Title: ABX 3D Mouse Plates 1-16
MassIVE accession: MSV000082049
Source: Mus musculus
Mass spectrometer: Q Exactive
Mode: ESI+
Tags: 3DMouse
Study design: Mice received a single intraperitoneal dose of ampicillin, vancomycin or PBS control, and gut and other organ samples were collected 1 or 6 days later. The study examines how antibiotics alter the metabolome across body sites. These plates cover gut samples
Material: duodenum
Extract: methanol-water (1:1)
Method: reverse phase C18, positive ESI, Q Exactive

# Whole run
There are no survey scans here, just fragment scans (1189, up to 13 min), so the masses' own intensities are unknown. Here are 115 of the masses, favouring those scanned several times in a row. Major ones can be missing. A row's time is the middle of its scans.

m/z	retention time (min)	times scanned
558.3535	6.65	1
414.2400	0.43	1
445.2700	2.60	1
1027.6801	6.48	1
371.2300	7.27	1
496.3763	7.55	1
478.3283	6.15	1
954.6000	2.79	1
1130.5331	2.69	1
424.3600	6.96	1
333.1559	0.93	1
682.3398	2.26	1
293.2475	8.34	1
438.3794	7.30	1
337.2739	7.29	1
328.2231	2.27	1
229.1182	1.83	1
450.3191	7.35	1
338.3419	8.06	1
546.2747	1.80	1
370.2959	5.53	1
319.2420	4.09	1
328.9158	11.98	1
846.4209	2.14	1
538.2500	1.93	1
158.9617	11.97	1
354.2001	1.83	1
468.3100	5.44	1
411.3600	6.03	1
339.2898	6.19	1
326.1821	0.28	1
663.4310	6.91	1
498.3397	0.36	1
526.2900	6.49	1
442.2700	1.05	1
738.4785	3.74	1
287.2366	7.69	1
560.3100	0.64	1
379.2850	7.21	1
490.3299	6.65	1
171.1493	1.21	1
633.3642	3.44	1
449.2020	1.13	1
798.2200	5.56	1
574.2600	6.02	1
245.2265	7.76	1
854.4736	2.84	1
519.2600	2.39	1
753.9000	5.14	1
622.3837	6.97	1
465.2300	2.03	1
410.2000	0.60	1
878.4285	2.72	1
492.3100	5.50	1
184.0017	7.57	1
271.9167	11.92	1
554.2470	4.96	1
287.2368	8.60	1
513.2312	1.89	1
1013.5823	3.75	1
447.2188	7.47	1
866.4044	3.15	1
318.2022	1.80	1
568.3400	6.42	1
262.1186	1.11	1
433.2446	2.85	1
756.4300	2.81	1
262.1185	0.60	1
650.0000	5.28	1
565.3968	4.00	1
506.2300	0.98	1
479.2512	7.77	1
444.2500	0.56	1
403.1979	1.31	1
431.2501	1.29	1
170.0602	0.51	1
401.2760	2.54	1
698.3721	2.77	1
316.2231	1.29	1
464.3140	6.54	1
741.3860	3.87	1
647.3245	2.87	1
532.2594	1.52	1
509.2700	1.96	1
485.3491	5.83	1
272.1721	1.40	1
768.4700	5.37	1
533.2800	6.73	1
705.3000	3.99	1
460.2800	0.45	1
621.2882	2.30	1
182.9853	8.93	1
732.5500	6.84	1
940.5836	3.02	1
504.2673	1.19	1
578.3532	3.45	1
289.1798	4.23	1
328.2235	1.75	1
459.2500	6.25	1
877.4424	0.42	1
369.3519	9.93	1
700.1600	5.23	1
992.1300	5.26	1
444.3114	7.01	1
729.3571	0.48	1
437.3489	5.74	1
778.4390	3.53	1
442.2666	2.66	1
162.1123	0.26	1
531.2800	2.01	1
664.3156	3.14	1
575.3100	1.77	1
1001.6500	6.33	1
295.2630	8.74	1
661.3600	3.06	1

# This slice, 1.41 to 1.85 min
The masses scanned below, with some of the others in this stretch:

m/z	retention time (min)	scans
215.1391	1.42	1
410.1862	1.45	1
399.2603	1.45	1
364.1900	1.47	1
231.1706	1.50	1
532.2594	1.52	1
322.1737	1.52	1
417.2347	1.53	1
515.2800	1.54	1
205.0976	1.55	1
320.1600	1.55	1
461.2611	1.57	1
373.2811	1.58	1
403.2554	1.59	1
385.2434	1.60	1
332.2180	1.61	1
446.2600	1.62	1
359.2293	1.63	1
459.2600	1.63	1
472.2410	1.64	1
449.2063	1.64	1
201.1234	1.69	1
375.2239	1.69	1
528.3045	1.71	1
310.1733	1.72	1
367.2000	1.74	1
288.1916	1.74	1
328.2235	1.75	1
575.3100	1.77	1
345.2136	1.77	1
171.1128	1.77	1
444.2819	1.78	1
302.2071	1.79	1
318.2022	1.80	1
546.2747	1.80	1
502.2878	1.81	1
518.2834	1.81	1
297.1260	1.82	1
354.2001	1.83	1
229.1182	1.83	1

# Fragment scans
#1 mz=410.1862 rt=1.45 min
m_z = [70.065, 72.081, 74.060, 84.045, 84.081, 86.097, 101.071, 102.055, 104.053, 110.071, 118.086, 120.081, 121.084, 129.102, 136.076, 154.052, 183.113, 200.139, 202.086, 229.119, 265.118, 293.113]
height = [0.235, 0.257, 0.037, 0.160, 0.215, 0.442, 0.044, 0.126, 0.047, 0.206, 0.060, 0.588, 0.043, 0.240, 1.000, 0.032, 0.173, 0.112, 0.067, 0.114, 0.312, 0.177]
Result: Small ions: 136.076 C8H10NO+, 120.081 C8H10N+, 118.086 C5H12NO2+, 110.071 C5H8N3+, 102.055 C4H8NO2+, 86.097 C5H12N+, 84.081 C5H10N+, 84.045 C4H6NO+, 72.081 C4H10N+, 70.065 C4H8N+. Commonly read as 136.076 (tyrosine immonium), 120.081 (phenylalanine immonium), 110.071 (histidine immonium), though other structures fit. Candidate ion formulas, none certain: C18H28N5O4S+ 0.16. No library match.

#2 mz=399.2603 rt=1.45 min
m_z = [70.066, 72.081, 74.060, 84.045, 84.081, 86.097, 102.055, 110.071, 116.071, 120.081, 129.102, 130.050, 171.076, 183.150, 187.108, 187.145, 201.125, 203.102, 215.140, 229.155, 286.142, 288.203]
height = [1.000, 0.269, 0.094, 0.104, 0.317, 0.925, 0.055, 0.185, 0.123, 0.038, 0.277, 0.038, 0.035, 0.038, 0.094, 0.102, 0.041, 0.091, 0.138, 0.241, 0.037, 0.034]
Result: C19H35N4O5+; most likely C19H34N4O5 as [M+H]+. No structure assigned. Likely class: Polypeptides. A better scan would help confirm this.
Peak formulas, by exact mass:
- 70.066 = C4H8N+
- 72.081 = C4H10N+
- 74.060 = C3H8NO+
- 84.045 = C4H6NO+
- 84.081 = C5H10N+
- 86.097 = C5H12N+
- 102.055 = C4H8NO2+
- 110.071 = C5H8N3+
- 116.071 = C5H10NO2+
- 187.108 = C8H15N2O3+
- 187.145 = C9H19N2O2+
- 203.102 = C8H15N2O4+ loss of C11H20N2O
- 215.140 = C10H19N2O3+ loss of C9H16N2O2
- 229.155 = C11H21N2O3+ loss of C8H14N2O2

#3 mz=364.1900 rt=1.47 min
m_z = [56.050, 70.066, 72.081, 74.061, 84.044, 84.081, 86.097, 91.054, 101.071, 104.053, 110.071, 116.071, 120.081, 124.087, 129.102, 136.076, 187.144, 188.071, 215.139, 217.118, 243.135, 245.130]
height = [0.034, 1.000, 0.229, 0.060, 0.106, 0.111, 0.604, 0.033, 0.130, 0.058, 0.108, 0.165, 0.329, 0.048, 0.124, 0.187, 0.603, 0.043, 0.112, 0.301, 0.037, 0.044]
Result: Ion formula probably C15H30N3O5S+.
Peak formulas, by exact mass:
- 70.066 = C4H8N+
- 72.081 = C4H10N+
- 74.061 = C3H8NO+
- 84.044 = C4H6NO+
- 84.081 = C5H10N+
- 86.097 = C5H12N+
- 101.071 = C4H9N2O+
- 104.053 = C4H10NS+
- 110.071 = C5H8N3+
- 116.071 = C5H10NO2+
- 120.081 = C8H10N+
- 124.087 = C6H10N3+
- 136.076 = C8H10NO+
- 187.144 = C9H19N2O2+ loss of C6H11NO3S
- 188.071 = C11H10NO2+
- 215.139 = C10H19N2O3+ loss of C5H11NO2S
- 217.118 = C9H17N2O4+ loss of C6H13NOS
- 245.130 = C14H17N2O2+

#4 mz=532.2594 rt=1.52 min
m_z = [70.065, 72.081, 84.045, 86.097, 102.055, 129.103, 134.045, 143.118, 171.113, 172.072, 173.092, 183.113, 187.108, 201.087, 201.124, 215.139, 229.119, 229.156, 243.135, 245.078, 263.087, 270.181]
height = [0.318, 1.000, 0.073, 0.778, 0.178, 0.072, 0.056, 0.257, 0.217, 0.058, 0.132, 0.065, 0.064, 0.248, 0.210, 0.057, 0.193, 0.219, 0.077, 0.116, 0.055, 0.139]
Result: Small ions: 173.092 C7H13N2O3+, 143.118 C7H15N2O+, 102.055 C4H8NO2+, 86.097 C5H12N+, 84.045 C4H6NO+, 72.081 C4H10N+, 70.065 C4H8N+. Commonly read as 86.097 (leucine or isoleucine immonium), 70.065 (proline immonium), though other structures fit. Formula: undetermined. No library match.

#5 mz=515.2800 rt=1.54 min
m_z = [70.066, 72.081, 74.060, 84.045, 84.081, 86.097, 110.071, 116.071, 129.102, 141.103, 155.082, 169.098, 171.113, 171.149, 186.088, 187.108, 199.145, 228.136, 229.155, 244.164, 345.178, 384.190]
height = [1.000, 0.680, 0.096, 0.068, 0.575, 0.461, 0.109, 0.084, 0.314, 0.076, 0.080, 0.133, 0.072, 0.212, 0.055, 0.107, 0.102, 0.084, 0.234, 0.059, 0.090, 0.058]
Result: Small ions: 171.149 C9H19N2O+, 171.113 C8H15N2O2+, 169.098 C8H13N2O2+, 155.082 C7H11N2O2+, 141.103 C7H13N2O+, 116.071 C5H10NO2+, 110.071 C5H8N3+, 86.097 C5H12N+, 84.081 C5H10N+, 84.045 C4H6NO+, 74.060 C3H8NO+, 72.081 C4H10N+, 70.066 C4H8N+. Commonly read as 86.097 (leucine or isoleucine immonium), 84.081 (lysine or pipecolate immonium), 70.066 (proline immonium), though other structures fit. Formula: undetermined. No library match.

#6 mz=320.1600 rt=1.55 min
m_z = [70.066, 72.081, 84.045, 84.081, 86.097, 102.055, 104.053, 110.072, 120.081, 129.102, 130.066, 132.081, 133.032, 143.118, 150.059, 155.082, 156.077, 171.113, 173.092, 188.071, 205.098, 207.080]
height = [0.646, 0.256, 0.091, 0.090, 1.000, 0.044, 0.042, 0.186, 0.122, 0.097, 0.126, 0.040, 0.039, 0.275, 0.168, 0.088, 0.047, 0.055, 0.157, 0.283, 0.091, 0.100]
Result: [M+H]+ of C16H21N3O4; a weak lead is Pro-Gly-Phe, O=C(CNC(=O)C1CCCN1)NC(Cc1ccccc1)C(=O)O or something close to it. A better scan would help confirm this.
Peak formulas, by exact mass:
- 70.066 = C4H8N+
- 72.081 = C4H10N+
- 84.045 = C4H6NO+
- 84.081 = C5H10N+
- 86.097 = C5H12N+
- 102.055 = C4H8NO2+
- 110.072 = C5H8N3+
- 120.081 = C8H10N+
- 130.066 = C9H8N+ loss of C7H14N2O4
- 132.081 = C9H10N+ loss of C7H12N2O4
- 143.118 = C7H15N2O+ loss of C9H7NO3
- 155.082 = C7H11N2O2+ loss of C9H11NO2
- 156.077 = C6H10N3O2+ loss of C10H12O2
- 171.113 = C8H15N2O2+ loss of C8H7NO2
- 173.092 = C7H13N2O3+ loss of C9H9NO
- 188.071 = C11H10NO2+ loss of C5H12N2O2
- 205.098 = C11H13N2O2+ loss of C5H9NO2

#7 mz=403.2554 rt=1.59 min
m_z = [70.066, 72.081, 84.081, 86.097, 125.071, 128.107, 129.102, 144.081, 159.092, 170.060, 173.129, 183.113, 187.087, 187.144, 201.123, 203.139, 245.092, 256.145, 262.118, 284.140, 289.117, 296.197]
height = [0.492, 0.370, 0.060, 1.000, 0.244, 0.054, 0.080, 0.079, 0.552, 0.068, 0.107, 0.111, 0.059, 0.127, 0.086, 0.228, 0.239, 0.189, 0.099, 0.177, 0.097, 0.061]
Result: C18H35N4O6+; most likely C18H34N4O6 as [M+H]+. No structure assigned.
Peak formulas, by exact mass:
- 70.066 = C4H8N+
- 72.081 = C4H10N+
- 84.081 = C5H10N+
- 86.097 = C5H12N+
- 125.071 = C6H9N2O+
- 128.107 = C7H14NO+
- 144.081 = C10H10N+
- 159.092 = C10H11N2+
- 170.060 = C11H8NO+
- 173.129 = C8H17N2O2+
- 183.113 = C9H15N2O2+
- 187.087 = C11H11N2O+
- 187.144 = C9H19N2O2+
- 201.123 = C9H17N2O3+
- 203.139 = C9H19N2O3+
- 256.145 = C15H18N3O+
- 296.197 = C15H26N3O3+ loss of C3H9NO3

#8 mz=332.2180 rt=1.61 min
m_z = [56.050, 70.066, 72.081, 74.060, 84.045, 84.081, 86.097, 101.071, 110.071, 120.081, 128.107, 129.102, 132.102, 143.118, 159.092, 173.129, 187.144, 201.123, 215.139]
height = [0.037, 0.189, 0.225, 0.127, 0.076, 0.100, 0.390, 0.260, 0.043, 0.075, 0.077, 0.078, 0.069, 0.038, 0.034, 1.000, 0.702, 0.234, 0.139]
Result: C15H30N3O5+; most likely C15H29N3O5 as [M+H]+. No structure assigned.
Peak formulas, by exact mass:
- 70.066 = C4H8N+
- 72.081 = C4H10N+
- 74.060 = C3H8NO+
- 84.045 = C4H6NO+
- 84.081 = C5H10N+
- 86.097 = C5H12N+
- 101.071 = C4H9N2O+
- 110.071 = C5H8N3+
- 120.081 = C8H10N+
- 128.107 = C7H14NO+
- 132.102 = C6H14NO2+
- 173.129 = C8H17N2O2+ loss of C7H13NO3
- 187.144 = C9H19N2O2+ loss of C6H11NO3
- 201.123 = C9H17N2O3+ loss of C6H13NO2
- 215.139 = C10H19N2O3+ loss of C5H11NO2
Chance of each structure for C15H29N3O5 [M+H]+:
- 20% Thr-Val-Leu, CC(C)CC(NC(=O)C(NC(=O)C(N)C(C)O)C(C)C)C(=O)O
- 14% Thr-Val-Ile, CCC(C)C(NC(=O)C(NC(=O)C(N)C(C)O)C(C)C)C(=O)O
- 66% something else

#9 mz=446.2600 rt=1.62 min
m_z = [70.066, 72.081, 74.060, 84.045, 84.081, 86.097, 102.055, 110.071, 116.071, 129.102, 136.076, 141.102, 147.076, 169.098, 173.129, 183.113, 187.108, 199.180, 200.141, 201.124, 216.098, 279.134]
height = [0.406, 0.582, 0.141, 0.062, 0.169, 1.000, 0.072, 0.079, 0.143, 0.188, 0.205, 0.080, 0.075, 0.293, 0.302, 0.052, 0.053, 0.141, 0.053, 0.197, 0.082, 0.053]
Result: C19H36N5O7+; most likely C19H35N5O7 as [M+H]+. No structure assigned. A better scan would help confirm this.
Peak formulas, by exact mass:
- 70.066 = C4H8N+
- 72.081 = C4H10N+
- 74.060 = C3H8NO+
- 84.045 = C4H6NO+
- 84.081 = C5H10N+
- 86.097 = C5H12N+
- 102.055 = C4H8NO2+
- 110.071 = C5H8N3+
- 116.071 = C5H10NO2+
- 136.076 = C8H10NO+
- 141.102 = C7H13N2O+
- 147.076 = C5H11N2O3+
- 169.098 = C8H13N2O2+
- 173.129 = C8H17N2O2+
- 183.113 = C9H15N2O2+
- 187.108 = C8H15N2O3+
- 199.180 = C11H23N2O+
- 201.124 = C9H17N2O3+
- 216.098 = C8H14N3O4+
Chance of each structure for C19H35N5O7 [M+H]+:
- 8% CC(C)CC(NC(=O)C(CO)NC(=O)C(CCC(N)=O)NC(=O)C(N)C(C)C)C(=O)O (in silico)
- 4% CCC(C)C(NC(=O)C(CO)NC(=O)C(CCC(N)=O)NC(=O)C(N)C(C)C)C(=O)O (in silico)
- 88% something else

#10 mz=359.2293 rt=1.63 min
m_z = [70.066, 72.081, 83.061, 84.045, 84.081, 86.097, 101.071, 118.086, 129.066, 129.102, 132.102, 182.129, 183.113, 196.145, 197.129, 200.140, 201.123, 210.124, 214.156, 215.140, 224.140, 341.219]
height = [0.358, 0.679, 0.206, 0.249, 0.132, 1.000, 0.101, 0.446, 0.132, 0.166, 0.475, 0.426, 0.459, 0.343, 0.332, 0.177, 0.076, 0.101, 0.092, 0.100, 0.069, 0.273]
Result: [M+H]+ of C16H30N4O5; a weak lead is Gln-Val-Leu, CC(C)CC(NC(=O)C(NC(=O)C(N)CCC(N)=O)C(C)C)C(=O)O or something close to it.
Peak formulas, by exact mass:
- 70.066 = C4H8N+
- 72.081 = C4H10N+
- 83.061 = C4H7N2+
- 84.045 = C4H6NO+
- 84.081 = C5H10N+
- 86.097 = C5H12N+
- 101.071 = C4H9N2O+
- 118.086 = C5H12NO2+
- 129.066 = C5H9N2O2+
- 132.102 = C6H14NO2+
- 182.129 = C9H16N3O+ loss of C7H15NO4
- 183.113 = C9H15N2O2+ loss of C7H16N2O3
- 196.145 = C10H18N3O+ loss of C6H13NO4
- 197.129 = C10H17N2O2+ loss of C6H14N2O3
- 200.140 = C9H18N3O2+ loss of C7H13NO3
- 201.123 = C9H17N2O3+ loss of C7H14N2O2
- 210.124 = C10H16N3O2+ loss of C6H15NO3
- 214.156 = C10H20N3O2+ loss of C6H11NO3
- 215.140 = C10H19N2O3+ loss of C6H12N2O2
- 224.140 = C11H18N3O2+ loss of C5H13NO3
- 341.219 = C16H29N4O4+ loss of H2O
Chance of each structure for C16H30N4O5 [M+H]+:
- 33% Gln-Val-Leu, CC(C)CC(NC(=O)C(NC(=O)C(N)CCC(N)=O)C(C)C)C(=O)O
- 12% Gln-Val-Ile, CCC(C)C(NC(=O)C(NC(=O)C(N)CCC(N)=O)C(C)C)C(=O)O
- 55% something else

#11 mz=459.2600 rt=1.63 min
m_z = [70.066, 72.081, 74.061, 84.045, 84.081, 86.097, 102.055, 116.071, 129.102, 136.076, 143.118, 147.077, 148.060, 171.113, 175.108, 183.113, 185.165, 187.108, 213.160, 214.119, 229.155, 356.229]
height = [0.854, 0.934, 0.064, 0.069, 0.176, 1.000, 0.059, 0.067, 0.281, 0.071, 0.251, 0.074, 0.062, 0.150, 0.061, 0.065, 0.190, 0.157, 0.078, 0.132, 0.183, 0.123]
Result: Ion formula probably C24H35N4O5+. This spectrum alone may not be enough to confirm it.
Peak formulas, by exact mass:
- 70.066 = C4H8N+
- 72.081 = C4H10N+
- 74.061 = C3H8NO+
- 84.045 = C4H6NO+
- 84.081 = C5H10N+
- 86.097 = C5H12N+
- 102.055 = C4H8NO2+
- 116.071 = C5H10NO2+
- 136.076 = C8H10NO+
- 143.118 = C7H15N2O+
- 147.077 = C5H11N2O3+
- 148.060 = C5H10NO4+
- 171.113 = C8H15N2O2+
- 175.108 = C7H15N2O3+
- 183.113 = C9H15N2O2+
- 185.165 = C10H21N2O+
- 187.108 = C8H15N2O3+
- 213.160 = C11H21N2O2+
- 214.119 = C9H16N3O3+
- 229.155 = C11H21N2O3+
Chance of each structure for C24H34N4O5 [M+H]+:
- 12% CC(C)C(N)C(=O)N1CCCC1C(=O)N1CCCC1C(=O)NC(Cc1ccccc1)C(=O)O (in silico)
- 88% something else

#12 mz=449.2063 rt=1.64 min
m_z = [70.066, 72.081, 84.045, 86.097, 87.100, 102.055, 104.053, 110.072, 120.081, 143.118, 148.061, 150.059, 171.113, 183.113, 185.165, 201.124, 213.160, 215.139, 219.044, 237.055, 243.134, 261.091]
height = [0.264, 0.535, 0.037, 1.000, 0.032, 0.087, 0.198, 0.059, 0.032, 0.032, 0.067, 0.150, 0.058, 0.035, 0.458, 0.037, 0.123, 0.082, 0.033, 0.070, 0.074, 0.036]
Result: Ion formula probably C18H33N4O7S+. A better scan would help confirm this.
Peak formulas, by exact mass:
- 70.066 = C4H8N+
- 72.081 = C4H10N+
- 86.097 = C5H12N+
- 102.055 = C4H8NO2+
- 104.053 = C4H10NS+
- 110.072 = C5H8N3+
- 148.061 = C5H10NO4+
- 150.059 = C5H12NO2S+
- 171.113 = C8H15N2O2+
- 185.165 = C10H21N2O+
- 213.160 = C11H21N2O2+
- 215.139 = C10H19N2O3+
- 243.134 = C11H19N2O4+

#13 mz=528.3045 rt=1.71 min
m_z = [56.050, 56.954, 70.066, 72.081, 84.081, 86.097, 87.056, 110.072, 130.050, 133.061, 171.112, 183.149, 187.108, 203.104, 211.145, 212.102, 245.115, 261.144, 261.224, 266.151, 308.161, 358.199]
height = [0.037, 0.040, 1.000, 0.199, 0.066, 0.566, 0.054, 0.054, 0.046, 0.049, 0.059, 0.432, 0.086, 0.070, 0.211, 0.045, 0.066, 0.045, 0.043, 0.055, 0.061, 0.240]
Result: Ion formula probably C24H42N5O8+.
Peak formulas, by exact mass:
- 70.066 = C4H8N+
- 72.081 = C4H10N+
- 84.081 = C5H10N+
- 86.097 = C5H12N+
- 87.056 = C3H7N2O+
- 110.072 = C5H8N3+
- 130.050 = C5H8NO3+
- 133.061 = C4H9N2O3+
- 171.112 = C8H15N2O2+
- 183.149 = C10H19N2O+
- 187.108 = C8H15N2O3+
- 203.104 = C8H15N2O4+
- 211.145 = C11H19N2O2+
- 245.115 = C10H17N2O5+
- 261.144 = C11H21N2O5+
- 266.151 = C13H20N3O3+
- 308.161 = C15H22N3O4+

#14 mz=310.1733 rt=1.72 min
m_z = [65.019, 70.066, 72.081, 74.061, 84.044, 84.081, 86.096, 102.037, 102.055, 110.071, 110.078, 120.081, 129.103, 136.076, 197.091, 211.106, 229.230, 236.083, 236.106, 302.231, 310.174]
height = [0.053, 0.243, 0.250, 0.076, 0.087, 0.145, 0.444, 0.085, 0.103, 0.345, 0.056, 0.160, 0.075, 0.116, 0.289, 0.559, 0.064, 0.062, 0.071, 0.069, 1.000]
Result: C13H25N3NaO4+; most likely C13H25N3O4 as [M+Na]+. No structure assigned.
Peak formulas, by exact mass:
- 70.066 = C4H8N+
- 72.081 = C4H10N+
- 74.061 = C3H8NO+
- 84.044 = C4H6NO+
- 84.081 = C5H10N+
- 86.096 = C5H12N+
- 102.055 = C4H8NO2+
- 110.071 = C5H8N3+
- 120.081 = C8H10N+
- 136.076 = C8H10NO+
- 197.091 = C7H14N2NaO3+ loss of C6H11NO
- 211.106 = C8H16N2NaO3+ loss of C5H9NO
- 310.174 = C13H25N3NaO4+ (precursor)
Chance of each structure for C13H25N3O4 [M+Na]+:
- 13% Gly-Ile-Val, CCC(C)C(NC(=O)CN)C(=O)NC(C(=O)O)C(C)C
- 4% Gly-Leu-Val, CC(C)CC(NC(=O)CN)C(=O)NC(C(=O)O)C(C)C
- 3% Ile-Gly-Val, CCC(C)C(N)C(=O)NCC(=O)NC(C(=O)O)C(C)C
- 80% something else

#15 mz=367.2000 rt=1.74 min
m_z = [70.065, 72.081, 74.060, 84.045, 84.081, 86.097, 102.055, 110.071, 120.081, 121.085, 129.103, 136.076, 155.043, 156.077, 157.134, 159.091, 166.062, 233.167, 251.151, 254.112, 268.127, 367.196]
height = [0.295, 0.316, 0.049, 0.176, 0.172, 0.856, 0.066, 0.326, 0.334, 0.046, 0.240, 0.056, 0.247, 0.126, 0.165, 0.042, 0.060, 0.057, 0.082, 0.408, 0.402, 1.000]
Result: Small ions: 157.134 C8H17N2O+, 156.077 C6H10N3O2+, 136.076 C8H10NO+, 120.081 C8H10N+, 110.071 C5H8N3+, 102.055 C4H8NO2+, 86.097 C5H12N+, 84.081 C5H10N+, 84.045 C4H6NO+, 74.060 C3H8NO+, 72.081 C4H10N+, 70.065 C4H8N+. Commonly read as 120.081 (phenylalanine immonium), 110.071 (histidine immonium), 86.097 (leucine or isoleucine immonium), though other structures fit. Formula: undetermined. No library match.

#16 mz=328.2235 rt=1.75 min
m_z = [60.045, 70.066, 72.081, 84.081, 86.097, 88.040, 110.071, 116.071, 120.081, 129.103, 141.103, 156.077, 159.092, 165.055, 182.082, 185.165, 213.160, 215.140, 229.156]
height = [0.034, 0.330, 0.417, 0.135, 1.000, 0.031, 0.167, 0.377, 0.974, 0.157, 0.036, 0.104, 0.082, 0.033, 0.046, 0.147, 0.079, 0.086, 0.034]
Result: C16H30N3O4+; most likely C16H29N3O4 as [M+H]+. No structure assigned. Likely class: Carboxylic acids and derivatives.
Peak formulas, by exact mass:
- 70.066 = C4H8N+
- 72.081 = C4H10N+
- 84.081 = C5H10N+
- 86.097 = C5H12N+
- 110.071 = C5H8N3+
- 116.071 = C5H10NO2+
- 120.081 = C8H10N+
- 156.077 = C6H10N3O2+ loss of C10H20O2
- 159.092 = C10H11N2+
- 182.082 = C9H12NO3+ loss of C7H18N2O
- 185.165 = C10H21N2O+ loss of C6H9NO3
- 213.160 = C11H21N2O2+ loss of C5H9NO2
- 215.140 = C10H19N2O3+ loss of C6H11NO
Chance of each structure for C16H29N3O4 [M+H]+:
- 15% Val-Ile-Pro, CCC(C)C(NC(=O)C(N)C(C)C)C(=O)N1CCCC1C(=O)O
- 14% Val-Leu-Pro, CC(C)CC(NC(=O)C(N)C(C)C)C(=O)N1CCCC1C(=O)O
- 8% Leu-Val-Pro, CC(C)CC(N)C(=O)NC(C(=O)N1CCCC1C(=O)O)C(C)C
- 5% Ile-Val-Pro, CCC(C)C(N)C(=O)NC(C(=O)N1CCCC1C(=O)O)C(C)C
- 58% something else

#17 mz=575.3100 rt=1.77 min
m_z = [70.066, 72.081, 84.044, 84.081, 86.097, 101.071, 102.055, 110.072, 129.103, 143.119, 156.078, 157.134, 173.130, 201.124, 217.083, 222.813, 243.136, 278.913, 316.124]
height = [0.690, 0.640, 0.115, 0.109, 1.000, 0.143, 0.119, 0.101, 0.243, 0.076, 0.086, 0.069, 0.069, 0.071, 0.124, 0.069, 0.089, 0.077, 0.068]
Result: Small ions: 157.134 C8H17N2O+, 102.055 C4H8NO2+, 101.071 C4H9N2O+, 86.097 C5H12N+, 84.081 C5H10N+, 84.044 C4H6NO+, 72.081 C4H10N+, 70.066 C4H8N+. Commonly read as 86.097 (leucine or isoleucine immonium), 70.066 (proline immonium), though other structures fit. Candidate ion formulas, none certain: C32H44N2NaO6+ 0.16. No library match.

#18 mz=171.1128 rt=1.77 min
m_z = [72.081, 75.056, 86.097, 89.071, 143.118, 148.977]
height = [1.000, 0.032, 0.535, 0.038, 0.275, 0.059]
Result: The ion is C8H15N2O2+. A better scan would help confirm this.
Peak formulas, by exact mass:
- 72.081 = C4H10N+ loss of C4H5NO2
- 86.097 = C5H12N+ loss of C3H3NO2
- 143.118 = C7H15N2O+ loss of CO
Chance of each structure for C8H14N2O2 [M+H]+:
- 11% 2-methyl-5-propan-2-yl-2,5-dihydropyrazine-3,6-diol, CC1N=C(O)C(C(C)C)N=C1O
- 3% 3-(2-methylpropyl)piperazine-2,5-dione, CC(C)CC1NC(=O)CNC1=O
- 86% something else

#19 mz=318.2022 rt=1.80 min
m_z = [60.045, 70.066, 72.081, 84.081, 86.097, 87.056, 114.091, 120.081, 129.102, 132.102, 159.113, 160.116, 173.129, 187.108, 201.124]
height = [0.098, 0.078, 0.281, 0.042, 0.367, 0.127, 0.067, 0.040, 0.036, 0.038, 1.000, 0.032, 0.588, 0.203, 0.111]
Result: C14H28N3O5+; most likely C14H27N3O5 as [M+H]+. No structure assigned. Likely class: Carboxylic acids and derivatives.
Peak formulas, by exact mass:
- 60.045 = C2H6NO+
- 70.066 = C4H8N+
- 72.081 = C4H10N+
- 84.081 = C5H10N+
- 86.097 = C5H12N+
- 87.056 = C3H7N2O+
- 114.091 = C6H12NO+
- 120.081 = C8H10N+
- 159.113 = C7H15N2O2+ loss of C7H13NO3
- 173.129 = C8H17N2O2+ loss of C6H11NO3
- 187.108 = C8H15N2O3+ loss of C6H13NO2
- 201.124 = C9H17N2O3+ loss of C5H11NO2
Chance of each structure for C14H27N3O5 [M+H]+:
- 20% Ser-Val-Ile, CCC(C)C(NC(=O)C(NC(=O)C(N)CO)C(C)C)C(=O)O
- 15% Ser-Val-Leu, CC(C)CC(NC(=O)C(NC(=O)C(N)CO)C(C)C)C(=O)O
- 7% Ser-Leu-Val, CC(C)CC(NC(=O)C(N)CO)C(=O)NC(C(=O)O)C(C)C
- 58% something else

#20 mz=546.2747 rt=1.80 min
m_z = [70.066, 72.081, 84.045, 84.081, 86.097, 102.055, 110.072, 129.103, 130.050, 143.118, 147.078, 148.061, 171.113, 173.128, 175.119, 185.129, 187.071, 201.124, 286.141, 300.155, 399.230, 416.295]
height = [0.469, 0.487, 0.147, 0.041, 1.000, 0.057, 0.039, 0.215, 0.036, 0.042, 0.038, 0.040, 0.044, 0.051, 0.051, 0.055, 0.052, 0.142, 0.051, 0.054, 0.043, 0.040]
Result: Ion formula probably C23H40N5O10+. This spectrum alone may not be enough to confirm it.
Peak formulas, by exact mass:
- 70.066 = C4H8N+
- 72.081 = C4H10N+
- 84.045 = C4H6NO+
- 84.081 = C5H10N+
- 86.097 = C5H12N+
- 102.055 = C4H8NO2+
- 143.118 = C7H15N2O+
- 171.113 = C8H15N2O2+
- 173.128 = C8H17N2O2+
- 175.119 = C6H15N4O2+
- 185.129 = C9H17N2O2+
- 187.071 = C7H11N2O4+
- 201.124 = C9H17N2O3+
- 286.141 = C12H20N3O5+
- 300.155 = C13H22N3O5+

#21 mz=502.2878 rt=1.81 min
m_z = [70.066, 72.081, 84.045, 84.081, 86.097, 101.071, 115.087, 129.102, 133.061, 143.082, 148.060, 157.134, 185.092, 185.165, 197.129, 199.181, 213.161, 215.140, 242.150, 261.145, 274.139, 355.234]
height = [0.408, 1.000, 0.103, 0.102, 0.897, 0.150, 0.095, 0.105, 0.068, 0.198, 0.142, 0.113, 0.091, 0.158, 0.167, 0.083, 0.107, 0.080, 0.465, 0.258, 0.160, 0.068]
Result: Ion formula probably C22H40N5O8+.
Peak formulas, by exact mass:
- 70.066 = C4H8N+
- 72.081 = C4H10N+
- 84.045 = C4H6NO+
- 84.081 = C5H10N+
- 86.097 = C5H12N+
- 101.071 = C4H9N2O+
- 115.087 = C5H11N2O+
- 133.061 = C4H9N2O3+
- 143.082 = C6H11N2O2+
- 148.060 = C5H10NO4+
- 157.134 = C8H17N2O+
- 185.092 = C8H13N2O3+
- 185.165 = C10H21N2O+
- 197.129 = C10H17N2O2+
- 199.181 = C11H23N2O+
- 213.161 = C11H21N2O2+
- 215.140 = C10H19N2O3+
- 242.150 = C11H20N3O3+
- 261.145 = C11H21N2O5+
- 274.139 = C11H20N3O5+

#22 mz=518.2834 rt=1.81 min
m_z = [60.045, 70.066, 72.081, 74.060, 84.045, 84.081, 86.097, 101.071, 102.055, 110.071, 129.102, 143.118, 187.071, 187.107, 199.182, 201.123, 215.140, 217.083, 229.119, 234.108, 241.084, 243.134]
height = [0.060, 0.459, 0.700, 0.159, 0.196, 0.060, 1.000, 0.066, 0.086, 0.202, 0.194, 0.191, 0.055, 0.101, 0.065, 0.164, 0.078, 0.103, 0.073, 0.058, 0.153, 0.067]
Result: C22H40N5O9+; most likely C22H39N5O9 as [M+H]+. No structure assigned. A better scan would help confirm this.
Peak formulas, by exact mass:
- 60.045 = C2H6NO+
- 70.066 = C4H8N+
- 72.081 = C4H10N+
- 74.060 = C3H8NO+
- 84.045 = C4H6NO+
- 84.081 = C5H10N+
- 86.097 = C5H12N+
- 101.071 = C4H9N2O+
- 102.055 = C4H8NO2+
- 110.071 = C5H8N3+
- 143.118 = C7H15N2O+
- 187.071 = C7H11N2O4+
- 187.107 = C8H15N2O3+
- 201.123 = C9H17N2O3+
- 215.140 = C10H19N2O3+
- 217.083 = C8H13N2O5+
- 229.119 = C10H17N2O4+
- 234.108 = C8H16N3O5+
- 243.134 = C11H19N2O4+

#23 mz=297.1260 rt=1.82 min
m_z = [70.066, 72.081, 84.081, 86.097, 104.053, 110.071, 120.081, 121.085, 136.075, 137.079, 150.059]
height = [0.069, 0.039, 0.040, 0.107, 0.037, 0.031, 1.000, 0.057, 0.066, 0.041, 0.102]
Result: C14H20N2O3S, seen as [M+H]+. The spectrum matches H-Phe-Met-OH, CSCCC(NC(=O)C(N)Cc1ccccc1)C(=O)O (MSI level 2). (Organic acids and derivatives / Carboxylic acids and derivatives).
Peak formulas, by exact mass:
- 70.066 = C4H8N+
- 72.081 = C4H10N+
- 84.081 = C5H10N+
- 86.097 = C5H12N+
- 104.053 = C4H10NS+ loss of C10H11NO3
- 120.081 = C8H10N+ phenylalanine immonium
- 136.075 = C8H10NO+ loss of C6H11NO2S
- 150.059 = C5H12NO2S+ from *NC(CCSC)C(=O)O

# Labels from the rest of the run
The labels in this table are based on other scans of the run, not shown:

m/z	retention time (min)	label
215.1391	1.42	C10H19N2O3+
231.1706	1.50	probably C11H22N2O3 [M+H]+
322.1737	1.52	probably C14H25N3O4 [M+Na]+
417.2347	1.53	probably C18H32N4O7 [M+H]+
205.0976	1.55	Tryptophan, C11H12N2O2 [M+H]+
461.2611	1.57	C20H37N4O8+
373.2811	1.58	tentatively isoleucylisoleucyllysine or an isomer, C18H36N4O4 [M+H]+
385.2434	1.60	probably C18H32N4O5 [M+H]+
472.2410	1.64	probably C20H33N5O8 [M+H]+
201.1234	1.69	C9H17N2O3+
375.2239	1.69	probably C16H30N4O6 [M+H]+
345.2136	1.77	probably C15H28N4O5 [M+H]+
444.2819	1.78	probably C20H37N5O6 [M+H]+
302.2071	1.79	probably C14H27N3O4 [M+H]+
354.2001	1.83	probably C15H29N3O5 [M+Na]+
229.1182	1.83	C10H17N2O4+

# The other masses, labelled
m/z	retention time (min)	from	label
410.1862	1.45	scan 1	not assigned
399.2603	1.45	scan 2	probably C19H34N4O5 [M+H]+
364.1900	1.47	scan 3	tentatively C15H30N3O5S+
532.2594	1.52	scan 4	not assigned
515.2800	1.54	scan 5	not assigned
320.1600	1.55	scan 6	tentatively Pro-Gly-Phe or an isomer, C16H21N3O4 [M+H]+
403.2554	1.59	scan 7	probably C18H34N4O6 [M+H]+
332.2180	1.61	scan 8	probably C15H29N3O5 [M+H]+
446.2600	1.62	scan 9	probably C19H35N5O7 [M+H]+
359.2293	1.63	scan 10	tentatively Gln-Val-Leu or an isomer, C16H30N4O5 [M+H]+
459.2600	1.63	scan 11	tentatively C24H35N4O5+
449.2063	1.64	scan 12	tentatively C18H33N4O7S+
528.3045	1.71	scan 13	tentatively C24H42N5O8+
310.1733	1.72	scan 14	probably C13H25N3O4 [M+Na]+
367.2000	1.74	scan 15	not assigned
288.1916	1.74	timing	probably [M+H]+ of the molecule that gives 310.1733 (C13H25N3O4)
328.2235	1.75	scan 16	probably C16H29N3O4 [M+H]+
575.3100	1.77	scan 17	not assigned
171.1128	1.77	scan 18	probably C8H15N2O2+
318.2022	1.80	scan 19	probably C14H27N3O5 [M+H]+
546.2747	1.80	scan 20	tentatively C23H40N5O10+
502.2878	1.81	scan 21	tentatively C22H40N5O8+
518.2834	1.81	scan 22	probably C22H39N5O9 [M+H]+
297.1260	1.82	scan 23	putatively H-Phe-Met-OH, C14H20N2O3S [M+H]+

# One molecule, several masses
- At 1.72 min, 2 masses probably come from one molecule, C13H25N3O4: 310.1733 [M+Na]+ and 288.1916 [M+H]+.